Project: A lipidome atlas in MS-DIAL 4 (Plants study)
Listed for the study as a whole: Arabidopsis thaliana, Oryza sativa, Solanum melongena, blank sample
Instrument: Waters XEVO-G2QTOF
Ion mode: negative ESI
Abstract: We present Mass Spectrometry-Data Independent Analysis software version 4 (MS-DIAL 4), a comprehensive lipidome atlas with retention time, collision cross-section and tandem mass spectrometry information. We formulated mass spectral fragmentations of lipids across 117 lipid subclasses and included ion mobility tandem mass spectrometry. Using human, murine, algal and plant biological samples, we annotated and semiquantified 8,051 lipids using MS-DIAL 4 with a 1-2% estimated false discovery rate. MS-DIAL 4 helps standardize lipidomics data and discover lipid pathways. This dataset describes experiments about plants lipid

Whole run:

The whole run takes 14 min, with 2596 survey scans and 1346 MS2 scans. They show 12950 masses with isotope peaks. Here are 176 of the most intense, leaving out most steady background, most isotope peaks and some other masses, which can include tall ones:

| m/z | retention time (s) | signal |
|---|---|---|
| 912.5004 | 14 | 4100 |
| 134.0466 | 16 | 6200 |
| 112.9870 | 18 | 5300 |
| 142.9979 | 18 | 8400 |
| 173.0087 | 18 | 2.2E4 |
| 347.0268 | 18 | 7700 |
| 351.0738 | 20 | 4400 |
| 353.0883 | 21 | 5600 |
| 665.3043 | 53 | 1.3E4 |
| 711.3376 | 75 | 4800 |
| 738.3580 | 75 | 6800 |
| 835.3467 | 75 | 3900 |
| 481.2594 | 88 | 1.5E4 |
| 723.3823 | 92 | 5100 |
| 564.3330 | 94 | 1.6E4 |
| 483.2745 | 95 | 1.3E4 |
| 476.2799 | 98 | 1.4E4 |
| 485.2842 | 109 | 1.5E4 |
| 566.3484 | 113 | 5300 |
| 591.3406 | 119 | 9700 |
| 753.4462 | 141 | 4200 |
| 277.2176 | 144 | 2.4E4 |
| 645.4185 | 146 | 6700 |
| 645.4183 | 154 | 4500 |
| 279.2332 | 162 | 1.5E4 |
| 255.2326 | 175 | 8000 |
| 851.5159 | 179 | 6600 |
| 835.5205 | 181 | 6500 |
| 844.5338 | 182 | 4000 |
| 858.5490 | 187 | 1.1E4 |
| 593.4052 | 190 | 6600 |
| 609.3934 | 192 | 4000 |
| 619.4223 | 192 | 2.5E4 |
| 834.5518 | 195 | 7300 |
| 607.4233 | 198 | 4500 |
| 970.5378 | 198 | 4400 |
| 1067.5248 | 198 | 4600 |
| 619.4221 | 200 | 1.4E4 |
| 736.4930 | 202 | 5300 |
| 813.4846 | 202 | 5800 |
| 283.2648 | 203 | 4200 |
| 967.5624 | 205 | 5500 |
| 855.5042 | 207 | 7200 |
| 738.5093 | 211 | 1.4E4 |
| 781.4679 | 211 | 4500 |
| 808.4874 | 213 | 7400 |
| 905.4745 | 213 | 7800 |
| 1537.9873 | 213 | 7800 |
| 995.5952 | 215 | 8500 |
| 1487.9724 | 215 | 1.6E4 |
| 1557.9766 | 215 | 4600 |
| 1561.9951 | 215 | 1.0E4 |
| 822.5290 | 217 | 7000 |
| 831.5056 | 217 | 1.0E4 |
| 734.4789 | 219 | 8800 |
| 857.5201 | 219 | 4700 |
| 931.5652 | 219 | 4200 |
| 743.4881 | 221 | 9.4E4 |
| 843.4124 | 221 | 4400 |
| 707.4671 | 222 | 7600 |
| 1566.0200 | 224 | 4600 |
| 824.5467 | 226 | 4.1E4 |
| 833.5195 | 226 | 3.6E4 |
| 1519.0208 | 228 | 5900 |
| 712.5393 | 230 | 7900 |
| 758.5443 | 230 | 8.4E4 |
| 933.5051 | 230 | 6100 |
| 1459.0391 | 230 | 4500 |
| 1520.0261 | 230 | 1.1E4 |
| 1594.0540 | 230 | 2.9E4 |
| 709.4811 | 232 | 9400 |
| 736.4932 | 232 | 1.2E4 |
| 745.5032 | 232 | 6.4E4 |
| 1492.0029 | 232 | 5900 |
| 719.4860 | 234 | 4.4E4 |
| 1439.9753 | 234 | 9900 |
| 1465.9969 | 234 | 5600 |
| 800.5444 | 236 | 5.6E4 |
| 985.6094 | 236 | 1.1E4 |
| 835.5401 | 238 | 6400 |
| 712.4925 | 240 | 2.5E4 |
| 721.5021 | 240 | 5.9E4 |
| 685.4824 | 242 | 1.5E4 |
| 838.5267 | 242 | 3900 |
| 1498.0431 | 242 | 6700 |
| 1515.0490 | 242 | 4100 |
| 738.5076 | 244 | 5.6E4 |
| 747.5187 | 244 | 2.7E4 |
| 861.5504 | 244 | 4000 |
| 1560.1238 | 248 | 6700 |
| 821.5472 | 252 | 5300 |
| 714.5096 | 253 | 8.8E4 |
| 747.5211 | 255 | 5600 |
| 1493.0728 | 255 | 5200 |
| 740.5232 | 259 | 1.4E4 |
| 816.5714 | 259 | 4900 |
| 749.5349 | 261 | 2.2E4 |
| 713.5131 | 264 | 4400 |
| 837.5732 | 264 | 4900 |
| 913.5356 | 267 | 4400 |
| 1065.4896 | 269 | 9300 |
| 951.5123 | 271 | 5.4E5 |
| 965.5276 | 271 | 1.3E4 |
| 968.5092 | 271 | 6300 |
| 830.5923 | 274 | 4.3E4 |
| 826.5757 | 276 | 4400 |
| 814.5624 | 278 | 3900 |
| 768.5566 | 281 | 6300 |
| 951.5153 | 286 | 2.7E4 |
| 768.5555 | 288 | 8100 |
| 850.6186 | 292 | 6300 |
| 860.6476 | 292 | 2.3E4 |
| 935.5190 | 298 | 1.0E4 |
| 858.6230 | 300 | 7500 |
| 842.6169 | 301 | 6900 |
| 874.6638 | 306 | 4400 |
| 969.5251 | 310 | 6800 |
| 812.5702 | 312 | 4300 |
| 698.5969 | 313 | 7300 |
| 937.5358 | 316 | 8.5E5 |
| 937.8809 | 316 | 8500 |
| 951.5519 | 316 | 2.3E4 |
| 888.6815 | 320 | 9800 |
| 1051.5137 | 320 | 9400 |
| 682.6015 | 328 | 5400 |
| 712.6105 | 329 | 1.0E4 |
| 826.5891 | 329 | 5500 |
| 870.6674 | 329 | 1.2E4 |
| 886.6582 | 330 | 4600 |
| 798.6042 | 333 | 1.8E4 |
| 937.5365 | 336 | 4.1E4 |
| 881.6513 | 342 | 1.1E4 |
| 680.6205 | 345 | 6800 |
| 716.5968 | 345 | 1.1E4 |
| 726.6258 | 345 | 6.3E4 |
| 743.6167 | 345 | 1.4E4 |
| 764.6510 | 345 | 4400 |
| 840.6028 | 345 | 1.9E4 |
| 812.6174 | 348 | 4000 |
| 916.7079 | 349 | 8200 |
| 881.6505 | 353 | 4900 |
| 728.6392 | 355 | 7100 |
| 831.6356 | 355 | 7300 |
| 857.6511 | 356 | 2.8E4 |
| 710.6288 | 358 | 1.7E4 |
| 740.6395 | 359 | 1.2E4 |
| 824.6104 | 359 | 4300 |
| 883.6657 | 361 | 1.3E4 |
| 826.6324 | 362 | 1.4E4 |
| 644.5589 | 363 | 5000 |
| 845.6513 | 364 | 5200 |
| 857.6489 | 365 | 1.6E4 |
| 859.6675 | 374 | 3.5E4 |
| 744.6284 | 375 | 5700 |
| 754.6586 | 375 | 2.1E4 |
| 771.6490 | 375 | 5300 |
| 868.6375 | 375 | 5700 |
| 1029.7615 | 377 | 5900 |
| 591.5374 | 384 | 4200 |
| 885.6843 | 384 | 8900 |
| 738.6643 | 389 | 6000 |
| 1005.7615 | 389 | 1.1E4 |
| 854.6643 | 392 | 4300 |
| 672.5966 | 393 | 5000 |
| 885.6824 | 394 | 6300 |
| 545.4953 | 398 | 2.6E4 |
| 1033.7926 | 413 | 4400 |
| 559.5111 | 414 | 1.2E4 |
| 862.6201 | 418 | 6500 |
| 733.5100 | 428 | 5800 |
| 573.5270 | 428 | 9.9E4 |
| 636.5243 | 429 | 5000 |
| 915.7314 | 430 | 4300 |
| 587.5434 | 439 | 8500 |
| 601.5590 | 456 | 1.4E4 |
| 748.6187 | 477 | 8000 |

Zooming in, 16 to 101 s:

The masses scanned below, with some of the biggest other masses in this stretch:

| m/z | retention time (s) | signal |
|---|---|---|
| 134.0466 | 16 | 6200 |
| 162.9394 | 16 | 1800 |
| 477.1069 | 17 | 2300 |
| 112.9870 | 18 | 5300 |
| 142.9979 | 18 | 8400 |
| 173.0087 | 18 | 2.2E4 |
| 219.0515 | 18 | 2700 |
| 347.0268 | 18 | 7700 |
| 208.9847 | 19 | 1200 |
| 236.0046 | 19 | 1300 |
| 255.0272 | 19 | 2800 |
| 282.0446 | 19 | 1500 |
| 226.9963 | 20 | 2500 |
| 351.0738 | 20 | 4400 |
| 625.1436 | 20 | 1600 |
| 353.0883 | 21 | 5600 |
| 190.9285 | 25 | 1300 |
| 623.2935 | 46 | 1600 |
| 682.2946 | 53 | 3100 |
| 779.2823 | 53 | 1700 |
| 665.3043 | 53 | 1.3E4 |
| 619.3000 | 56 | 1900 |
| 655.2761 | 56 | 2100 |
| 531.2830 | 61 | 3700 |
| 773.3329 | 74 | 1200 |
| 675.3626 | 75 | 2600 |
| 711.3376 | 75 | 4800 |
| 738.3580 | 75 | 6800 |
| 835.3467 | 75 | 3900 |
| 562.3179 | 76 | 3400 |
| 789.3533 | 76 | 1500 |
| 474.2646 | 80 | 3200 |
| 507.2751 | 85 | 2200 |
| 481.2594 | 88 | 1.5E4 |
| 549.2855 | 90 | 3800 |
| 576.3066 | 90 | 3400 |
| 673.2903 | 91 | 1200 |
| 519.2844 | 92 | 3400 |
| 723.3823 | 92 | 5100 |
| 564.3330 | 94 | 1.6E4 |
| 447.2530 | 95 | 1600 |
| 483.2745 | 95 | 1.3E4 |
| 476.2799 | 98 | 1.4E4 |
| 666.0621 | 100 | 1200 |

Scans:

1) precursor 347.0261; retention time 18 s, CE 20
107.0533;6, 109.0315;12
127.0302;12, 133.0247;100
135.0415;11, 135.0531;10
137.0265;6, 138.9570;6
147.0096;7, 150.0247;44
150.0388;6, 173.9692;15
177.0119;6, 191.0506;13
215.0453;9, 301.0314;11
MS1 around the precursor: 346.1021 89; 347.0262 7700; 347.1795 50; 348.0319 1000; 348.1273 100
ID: Tentative composition C12H11O12-. This ion alone may not settle the call. Much of the strong signal is not assigned to this ion.

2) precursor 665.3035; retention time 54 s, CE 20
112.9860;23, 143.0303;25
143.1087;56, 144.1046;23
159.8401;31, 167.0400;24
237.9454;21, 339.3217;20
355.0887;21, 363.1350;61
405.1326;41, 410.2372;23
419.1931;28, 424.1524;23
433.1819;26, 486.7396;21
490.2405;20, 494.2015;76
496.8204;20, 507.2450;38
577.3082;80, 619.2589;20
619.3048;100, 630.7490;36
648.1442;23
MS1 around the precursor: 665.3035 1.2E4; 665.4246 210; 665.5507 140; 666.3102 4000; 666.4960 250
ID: Tentative composition C30H49O16-. A better scan would help confirm this.

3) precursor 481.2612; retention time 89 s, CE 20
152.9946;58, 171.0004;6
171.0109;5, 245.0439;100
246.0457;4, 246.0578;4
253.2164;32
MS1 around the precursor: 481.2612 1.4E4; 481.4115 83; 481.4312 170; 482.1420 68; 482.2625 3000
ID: Tentatively the lipid LPG 16:1 (C22H43O9P, [M-H]-).
Assigned peaks:
- 253.2164 C16H29O2-

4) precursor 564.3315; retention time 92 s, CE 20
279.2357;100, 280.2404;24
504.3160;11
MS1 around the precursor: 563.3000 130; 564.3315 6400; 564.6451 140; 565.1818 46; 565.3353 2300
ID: Tentative composition C27H51NO9P-. A better scan would help confirm this.

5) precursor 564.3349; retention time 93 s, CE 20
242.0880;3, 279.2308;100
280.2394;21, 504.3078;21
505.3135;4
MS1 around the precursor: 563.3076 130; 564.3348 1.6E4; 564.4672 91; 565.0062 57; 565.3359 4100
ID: The ion is C27H51NO9P-.

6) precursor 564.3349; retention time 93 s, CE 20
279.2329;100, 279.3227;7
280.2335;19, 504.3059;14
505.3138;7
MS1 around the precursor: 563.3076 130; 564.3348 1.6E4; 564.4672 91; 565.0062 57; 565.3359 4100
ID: C27H51NO9P-; most likely C26H50NO7P as [M+HCOO]-. No structure assigned. Class: Glycerophospholipids.
Assigned peaks:
- 279.2329 C18H31O2-

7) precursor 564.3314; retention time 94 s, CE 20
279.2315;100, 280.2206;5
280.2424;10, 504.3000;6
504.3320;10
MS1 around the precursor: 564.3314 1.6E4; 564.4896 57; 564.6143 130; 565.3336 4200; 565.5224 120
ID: C27H51NO9P-; most likely C26H50NO7P as [M+HCOO]-. No structure assigned. Class: Glycerophospholipids.
Assigned peaks:
- 279.2315 C18H31O2-

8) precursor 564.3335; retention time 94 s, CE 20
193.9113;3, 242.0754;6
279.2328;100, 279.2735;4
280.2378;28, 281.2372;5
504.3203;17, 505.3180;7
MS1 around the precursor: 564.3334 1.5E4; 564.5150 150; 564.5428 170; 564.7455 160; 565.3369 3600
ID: C27H51NO9P-; most likely C26H50NO7P as [M+HCOO]-. No structure assigned. Class: Glycerophospholipids.
Assigned peaks:
- 279.2328 C18H31O2-

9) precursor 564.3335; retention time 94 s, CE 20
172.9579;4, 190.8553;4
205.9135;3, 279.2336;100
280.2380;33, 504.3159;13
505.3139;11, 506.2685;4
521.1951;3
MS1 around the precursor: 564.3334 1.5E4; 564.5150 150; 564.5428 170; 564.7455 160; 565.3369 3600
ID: C27H51NO9P-; most likely C26H50NO7P as [M+HCOO]-. No structure assigned. Class: Glycerophospholipids.
Assigned peaks:
- 279.2336 C18H31O2-

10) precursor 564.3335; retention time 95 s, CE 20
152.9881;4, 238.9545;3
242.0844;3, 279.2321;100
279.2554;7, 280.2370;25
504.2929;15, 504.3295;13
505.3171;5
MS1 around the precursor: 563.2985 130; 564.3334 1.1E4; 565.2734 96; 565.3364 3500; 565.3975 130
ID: Likely the lipid LPC 18:2 (C26H50NO7P, [M+HCOO]-). A better scan would help confirm this.
Assigned peaks:
- 279.2321 C18H31O2-

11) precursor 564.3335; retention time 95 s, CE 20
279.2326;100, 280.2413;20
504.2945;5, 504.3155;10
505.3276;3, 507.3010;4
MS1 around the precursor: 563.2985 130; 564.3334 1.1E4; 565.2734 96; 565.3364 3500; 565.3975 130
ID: C27H51NO9P-; most likely C26H50NO7P as [M+HCOO]-. No structure assigned. Class: Glycerophospholipids.
Assigned peaks:
- 279.2326 C18H31O2-

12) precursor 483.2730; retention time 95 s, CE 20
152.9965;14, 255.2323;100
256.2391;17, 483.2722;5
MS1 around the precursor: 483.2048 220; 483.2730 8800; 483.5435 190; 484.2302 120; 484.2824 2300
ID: Tentatively the lipid LPG 16:0 (C22H45O9P, [M-H]-).
Assigned peaks:
- 152.9965 C3H6O5P-
- 255.2323 C16H31O2-
- 483.2722 precursor

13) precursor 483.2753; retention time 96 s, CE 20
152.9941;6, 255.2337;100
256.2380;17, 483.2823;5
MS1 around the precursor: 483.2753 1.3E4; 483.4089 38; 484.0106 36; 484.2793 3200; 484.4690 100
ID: Tentatively the lipid LPG 16:0 (C22H45O9P, [M-H]-).
Assigned peaks:
- 255.2337 C16H31O2-

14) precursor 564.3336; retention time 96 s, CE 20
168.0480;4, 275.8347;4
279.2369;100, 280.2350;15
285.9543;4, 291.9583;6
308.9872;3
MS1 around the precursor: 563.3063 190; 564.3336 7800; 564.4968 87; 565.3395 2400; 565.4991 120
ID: Tentative composition C27H51NO9P-. Much of the strong signal is not assigned to this ion.

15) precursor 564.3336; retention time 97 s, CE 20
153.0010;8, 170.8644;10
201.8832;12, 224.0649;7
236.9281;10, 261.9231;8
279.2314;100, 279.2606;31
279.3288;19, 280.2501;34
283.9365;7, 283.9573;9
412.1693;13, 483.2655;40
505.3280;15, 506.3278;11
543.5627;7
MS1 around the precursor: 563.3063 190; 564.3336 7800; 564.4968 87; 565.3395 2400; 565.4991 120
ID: Tentative composition C27H51NO9P-. A better scan would help confirm this. Much of the strong signal is not assigned to this ion.

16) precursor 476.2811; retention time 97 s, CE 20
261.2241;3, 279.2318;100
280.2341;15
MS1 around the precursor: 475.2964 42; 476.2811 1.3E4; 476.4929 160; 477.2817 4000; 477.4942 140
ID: C23H43NO7P-; most likely C23H44NO7P as [M-H]-. No structure assigned. Class: Glycerophospholipids.
Assigned peaks:
- 279.2318 C18H31O2-

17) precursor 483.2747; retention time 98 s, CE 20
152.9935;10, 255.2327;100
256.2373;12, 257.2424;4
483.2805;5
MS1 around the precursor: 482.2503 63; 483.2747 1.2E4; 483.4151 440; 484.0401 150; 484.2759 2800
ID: Tentatively the lipid LPG 16:0 (C22H45O9P, [M-H]-).
Assigned peaks:
- 255.2327 C16H31O2-

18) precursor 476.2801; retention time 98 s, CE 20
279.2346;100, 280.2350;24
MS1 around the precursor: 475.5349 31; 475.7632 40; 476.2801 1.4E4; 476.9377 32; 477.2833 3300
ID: C23H43NO7P-; most likely C23H44NO7P as [M-H]-. No structure assigned. Class: Glycerophospholipids.
Assigned peaks:
- 279.2346 C18H31O2-

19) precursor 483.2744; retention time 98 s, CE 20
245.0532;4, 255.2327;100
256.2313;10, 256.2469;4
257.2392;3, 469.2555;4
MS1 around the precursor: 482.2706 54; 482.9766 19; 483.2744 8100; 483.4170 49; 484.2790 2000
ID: Tentatively the lipid LPG 16:0 (C22H45O9P, [M-H]-).
Assigned peaks:
- 255.2327 C16H31O2-

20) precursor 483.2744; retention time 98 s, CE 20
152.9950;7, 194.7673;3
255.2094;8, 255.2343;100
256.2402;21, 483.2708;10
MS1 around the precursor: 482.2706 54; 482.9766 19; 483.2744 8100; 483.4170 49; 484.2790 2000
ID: Tentatively the lipid LPG 16:0 (C22H45O9P, [M-H]-).
Assigned peaks:
- 152.9950 C3H6O5P-
- 255.2343 C16H31O2-
- 483.2708 precursor

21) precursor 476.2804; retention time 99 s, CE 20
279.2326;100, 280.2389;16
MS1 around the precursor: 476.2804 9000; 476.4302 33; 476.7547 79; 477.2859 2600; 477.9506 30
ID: C23H43NO7P-; most likely C23H44NO7P as [M-H]-. No structure assigned. Class: Glycerophospholipids.
Assigned peaks:
- 279.2326 C18H31O2-

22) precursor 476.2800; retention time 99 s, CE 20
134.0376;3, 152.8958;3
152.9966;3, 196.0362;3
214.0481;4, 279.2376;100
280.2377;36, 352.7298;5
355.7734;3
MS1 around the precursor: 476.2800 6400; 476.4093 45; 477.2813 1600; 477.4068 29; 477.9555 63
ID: The ion is C23H43NO7P-. A better scan would help confirm this.

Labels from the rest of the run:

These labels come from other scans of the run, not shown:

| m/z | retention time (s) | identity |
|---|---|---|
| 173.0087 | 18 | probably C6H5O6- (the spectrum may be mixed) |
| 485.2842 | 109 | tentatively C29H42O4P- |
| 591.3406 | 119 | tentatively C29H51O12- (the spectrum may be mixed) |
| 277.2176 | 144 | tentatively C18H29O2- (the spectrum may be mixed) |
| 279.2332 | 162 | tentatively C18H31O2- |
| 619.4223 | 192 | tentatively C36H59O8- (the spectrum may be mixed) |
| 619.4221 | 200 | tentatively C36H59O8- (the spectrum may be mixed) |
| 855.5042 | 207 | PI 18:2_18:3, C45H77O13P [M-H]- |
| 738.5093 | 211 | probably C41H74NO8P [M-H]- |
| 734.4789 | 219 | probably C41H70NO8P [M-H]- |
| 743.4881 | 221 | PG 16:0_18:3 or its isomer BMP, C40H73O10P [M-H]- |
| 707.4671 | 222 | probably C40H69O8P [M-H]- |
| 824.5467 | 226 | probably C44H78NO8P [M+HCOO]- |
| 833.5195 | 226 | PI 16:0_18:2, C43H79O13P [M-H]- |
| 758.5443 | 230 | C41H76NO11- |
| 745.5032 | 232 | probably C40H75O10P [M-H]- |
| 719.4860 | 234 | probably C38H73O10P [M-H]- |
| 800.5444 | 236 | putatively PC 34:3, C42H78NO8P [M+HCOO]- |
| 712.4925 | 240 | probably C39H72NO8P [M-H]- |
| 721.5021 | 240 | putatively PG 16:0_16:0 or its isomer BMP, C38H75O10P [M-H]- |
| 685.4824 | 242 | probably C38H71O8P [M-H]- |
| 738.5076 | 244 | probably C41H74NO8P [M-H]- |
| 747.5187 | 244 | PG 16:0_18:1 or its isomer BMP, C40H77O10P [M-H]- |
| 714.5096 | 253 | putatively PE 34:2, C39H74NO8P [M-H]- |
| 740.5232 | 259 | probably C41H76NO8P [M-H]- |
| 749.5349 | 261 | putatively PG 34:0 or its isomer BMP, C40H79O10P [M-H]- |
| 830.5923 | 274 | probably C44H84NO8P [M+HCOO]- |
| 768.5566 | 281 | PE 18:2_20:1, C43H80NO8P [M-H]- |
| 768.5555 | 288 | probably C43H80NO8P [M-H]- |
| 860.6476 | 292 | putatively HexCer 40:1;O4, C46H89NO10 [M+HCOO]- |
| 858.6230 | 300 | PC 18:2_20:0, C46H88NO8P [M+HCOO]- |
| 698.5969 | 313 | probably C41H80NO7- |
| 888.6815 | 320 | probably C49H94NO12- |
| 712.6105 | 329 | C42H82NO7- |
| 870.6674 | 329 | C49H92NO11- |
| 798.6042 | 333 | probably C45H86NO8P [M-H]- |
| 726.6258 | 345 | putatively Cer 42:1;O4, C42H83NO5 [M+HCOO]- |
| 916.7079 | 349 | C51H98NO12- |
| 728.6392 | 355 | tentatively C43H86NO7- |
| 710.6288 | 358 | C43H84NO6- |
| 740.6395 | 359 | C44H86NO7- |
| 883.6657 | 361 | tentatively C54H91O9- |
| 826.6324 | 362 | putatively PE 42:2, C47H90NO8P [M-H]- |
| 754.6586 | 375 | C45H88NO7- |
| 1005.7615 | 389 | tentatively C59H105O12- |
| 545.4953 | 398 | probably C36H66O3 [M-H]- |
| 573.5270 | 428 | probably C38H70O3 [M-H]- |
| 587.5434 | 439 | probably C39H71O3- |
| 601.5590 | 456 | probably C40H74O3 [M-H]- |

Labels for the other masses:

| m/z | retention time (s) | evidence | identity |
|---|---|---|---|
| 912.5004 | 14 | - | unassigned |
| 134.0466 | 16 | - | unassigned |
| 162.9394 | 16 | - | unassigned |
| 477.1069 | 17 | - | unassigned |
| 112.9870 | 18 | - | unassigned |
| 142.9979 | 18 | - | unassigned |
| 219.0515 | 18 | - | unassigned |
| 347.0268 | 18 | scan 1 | tentatively C12H11O12- (the spectrum may be mixed) |
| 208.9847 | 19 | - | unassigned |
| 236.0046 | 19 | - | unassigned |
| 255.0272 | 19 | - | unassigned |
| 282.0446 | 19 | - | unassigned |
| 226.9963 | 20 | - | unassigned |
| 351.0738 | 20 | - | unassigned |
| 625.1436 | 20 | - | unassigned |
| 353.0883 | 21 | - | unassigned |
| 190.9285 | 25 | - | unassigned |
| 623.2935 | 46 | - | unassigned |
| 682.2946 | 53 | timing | probably [M+NO3]- of the molecule that gives 665.3043 (tentatively C29H48O14) |
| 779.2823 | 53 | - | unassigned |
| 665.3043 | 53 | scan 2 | tentatively C30H49O16-, which with 619.3000, 655.2761 and 682.2946 fits [M+HCOO]- of C29H48O14 |
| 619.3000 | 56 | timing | probably [M-H]- of the molecule that gives 665.3043 (tentatively C29H48O14) |
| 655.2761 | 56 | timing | probably [M+Cl]- of the molecule that gives 665.3043 (tentatively C29H48O14) |
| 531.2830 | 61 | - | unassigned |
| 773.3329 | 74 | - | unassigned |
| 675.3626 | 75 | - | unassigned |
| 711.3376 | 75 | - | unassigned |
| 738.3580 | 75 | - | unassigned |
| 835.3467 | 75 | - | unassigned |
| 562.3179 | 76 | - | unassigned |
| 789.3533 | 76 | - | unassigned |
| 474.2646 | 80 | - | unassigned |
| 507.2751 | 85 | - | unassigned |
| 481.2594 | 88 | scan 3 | tentatively LPG 16:1, C22H43O9P [M-H]- |
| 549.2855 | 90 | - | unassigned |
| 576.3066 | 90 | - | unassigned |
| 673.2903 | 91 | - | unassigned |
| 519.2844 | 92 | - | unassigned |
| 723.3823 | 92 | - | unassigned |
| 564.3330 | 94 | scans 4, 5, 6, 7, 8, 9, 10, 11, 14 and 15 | likely LPC 18:2, C26H50NO7P [M+HCOO]- |
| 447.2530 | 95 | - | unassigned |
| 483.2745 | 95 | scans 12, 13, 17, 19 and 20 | tentatively LPG 16:0, C22H45O9P [M-H]- |
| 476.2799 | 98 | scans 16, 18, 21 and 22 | probably C23H44NO7P [M-H]- |
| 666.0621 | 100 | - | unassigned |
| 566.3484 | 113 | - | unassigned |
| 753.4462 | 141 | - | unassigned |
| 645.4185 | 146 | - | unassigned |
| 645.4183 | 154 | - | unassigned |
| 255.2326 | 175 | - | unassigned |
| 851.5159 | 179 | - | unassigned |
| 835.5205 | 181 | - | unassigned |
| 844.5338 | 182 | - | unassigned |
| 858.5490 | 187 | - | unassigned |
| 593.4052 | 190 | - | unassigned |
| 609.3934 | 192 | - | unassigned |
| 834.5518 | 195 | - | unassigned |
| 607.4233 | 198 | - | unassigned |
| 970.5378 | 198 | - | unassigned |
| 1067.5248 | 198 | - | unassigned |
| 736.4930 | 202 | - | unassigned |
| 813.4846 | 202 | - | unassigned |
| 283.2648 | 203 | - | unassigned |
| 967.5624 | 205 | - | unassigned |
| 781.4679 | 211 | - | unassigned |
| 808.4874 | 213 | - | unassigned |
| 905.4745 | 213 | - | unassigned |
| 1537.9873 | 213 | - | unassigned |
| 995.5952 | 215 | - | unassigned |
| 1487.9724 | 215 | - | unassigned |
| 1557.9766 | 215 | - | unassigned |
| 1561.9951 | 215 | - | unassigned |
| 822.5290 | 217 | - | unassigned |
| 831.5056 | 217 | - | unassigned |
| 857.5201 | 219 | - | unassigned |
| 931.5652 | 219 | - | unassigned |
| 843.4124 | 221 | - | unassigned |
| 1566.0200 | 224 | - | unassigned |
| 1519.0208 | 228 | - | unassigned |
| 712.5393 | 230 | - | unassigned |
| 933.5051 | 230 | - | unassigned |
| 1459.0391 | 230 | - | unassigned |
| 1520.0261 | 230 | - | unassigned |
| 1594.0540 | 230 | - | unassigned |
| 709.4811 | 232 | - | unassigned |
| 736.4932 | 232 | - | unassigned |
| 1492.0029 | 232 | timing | probably [2M-H]- of the molecule that gives 745.5032 (C40H75O10P) |
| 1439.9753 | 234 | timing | probably [2M-H]- of the molecule that gives 719.4860 (C38H73O10P) |
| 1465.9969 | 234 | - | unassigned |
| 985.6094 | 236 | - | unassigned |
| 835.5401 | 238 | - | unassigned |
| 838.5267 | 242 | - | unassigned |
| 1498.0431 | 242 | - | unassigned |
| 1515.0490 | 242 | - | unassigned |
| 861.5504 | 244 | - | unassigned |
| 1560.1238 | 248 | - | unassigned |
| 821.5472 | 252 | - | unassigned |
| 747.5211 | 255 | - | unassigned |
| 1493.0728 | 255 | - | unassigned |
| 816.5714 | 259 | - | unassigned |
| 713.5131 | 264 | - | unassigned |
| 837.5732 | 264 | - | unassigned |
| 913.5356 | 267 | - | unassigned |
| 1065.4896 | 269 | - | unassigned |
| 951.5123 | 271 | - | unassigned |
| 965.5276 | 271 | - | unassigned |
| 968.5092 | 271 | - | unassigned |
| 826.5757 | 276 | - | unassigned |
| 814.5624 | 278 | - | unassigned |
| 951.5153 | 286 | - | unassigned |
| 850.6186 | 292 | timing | probably [M+Cl]- of the molecule that gives 860.6476 (putatively HexCer 40:1;O4) |
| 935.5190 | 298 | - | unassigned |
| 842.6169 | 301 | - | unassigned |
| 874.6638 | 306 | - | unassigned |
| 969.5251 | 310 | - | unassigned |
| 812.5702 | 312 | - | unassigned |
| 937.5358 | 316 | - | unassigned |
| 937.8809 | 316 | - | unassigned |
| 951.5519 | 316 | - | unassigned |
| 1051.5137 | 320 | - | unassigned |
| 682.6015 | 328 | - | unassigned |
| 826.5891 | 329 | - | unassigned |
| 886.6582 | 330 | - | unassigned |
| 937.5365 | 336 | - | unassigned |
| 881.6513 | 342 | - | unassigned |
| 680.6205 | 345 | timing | probably [M-H]- of the molecule that gives 726.6258 (putatively Cer 42:1;O4) |
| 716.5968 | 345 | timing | probably [M+Cl]- of the molecule that gives 726.6258 (putatively Cer 42:1;O4) |
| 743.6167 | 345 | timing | probably [M+NO3]- of the molecule that gives 726.6258 (putatively Cer 42:1;O4) |
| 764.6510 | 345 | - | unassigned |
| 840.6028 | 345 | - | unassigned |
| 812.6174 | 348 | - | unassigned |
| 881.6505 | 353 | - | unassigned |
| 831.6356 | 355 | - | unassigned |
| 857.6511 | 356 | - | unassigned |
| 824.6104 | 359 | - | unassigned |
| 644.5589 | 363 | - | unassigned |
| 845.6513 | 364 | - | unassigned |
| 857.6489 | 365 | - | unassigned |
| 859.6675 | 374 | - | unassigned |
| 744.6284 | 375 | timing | probably [M+Cl]- of the molecule that gives 754.6586 (C44H87NO5) |
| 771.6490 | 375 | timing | probably [M+NO3]- of the molecule that gives 754.6586 (C44H87NO5) |
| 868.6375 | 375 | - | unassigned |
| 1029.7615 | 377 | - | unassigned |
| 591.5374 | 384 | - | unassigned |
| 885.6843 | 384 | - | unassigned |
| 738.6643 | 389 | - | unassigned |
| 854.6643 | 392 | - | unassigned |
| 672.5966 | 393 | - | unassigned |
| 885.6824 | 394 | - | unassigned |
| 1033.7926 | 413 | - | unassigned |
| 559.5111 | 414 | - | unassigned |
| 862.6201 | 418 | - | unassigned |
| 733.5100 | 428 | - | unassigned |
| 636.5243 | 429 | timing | probably [M+NO3]- of the molecule that gives 573.5270 (C38H70O3) |
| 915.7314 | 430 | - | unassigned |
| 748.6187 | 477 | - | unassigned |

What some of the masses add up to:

- At 53 s, 4 masses probably come from one molecule, C29H48O14: 665.3043 [M+HCOO]-, 619.3000 [M-H]-, 655.2761 [M+Cl]- and 682.2946 [M+NO3]-.
- At 232 s, 2 masses probably come from one molecule, C40H75O10P: 745.5032 [M-H]- and 1492.0029 [2M-H]-.
- At 234 s, 2 masses probably come from one molecule, C38H73O10P: 719.4860 [M-H]- and 1439.9753 [2M-H]-.
- At 292 s, 2 masses probably come from one molecule, putatively HexCer 40:1;O4 (C46H89NO10): 860.6476 [M+HCOO]- and 850.6186 [M+Cl]-.
- At 345 s, 4 masses probably come from one molecule, putatively Cer 42:1;O4 (C42H83NO5): 726.6258 [M+HCOO]-, 680.6205 [M-H]-, 716.5968 [M+Cl]- and 743.6167 [M+NO3]-.
- At 375 s, 3 masses probably come from one molecule, C44H87NO5: 754.6586 [M+HCOO]-, 744.6284 [M+Cl]- and 771.6490 [M+NO3]-.
- At 428 s, 2 masses probably come from one molecule, C38H70O3: 573.5270 [M-H]- and 636.5243 [M+NO3]-.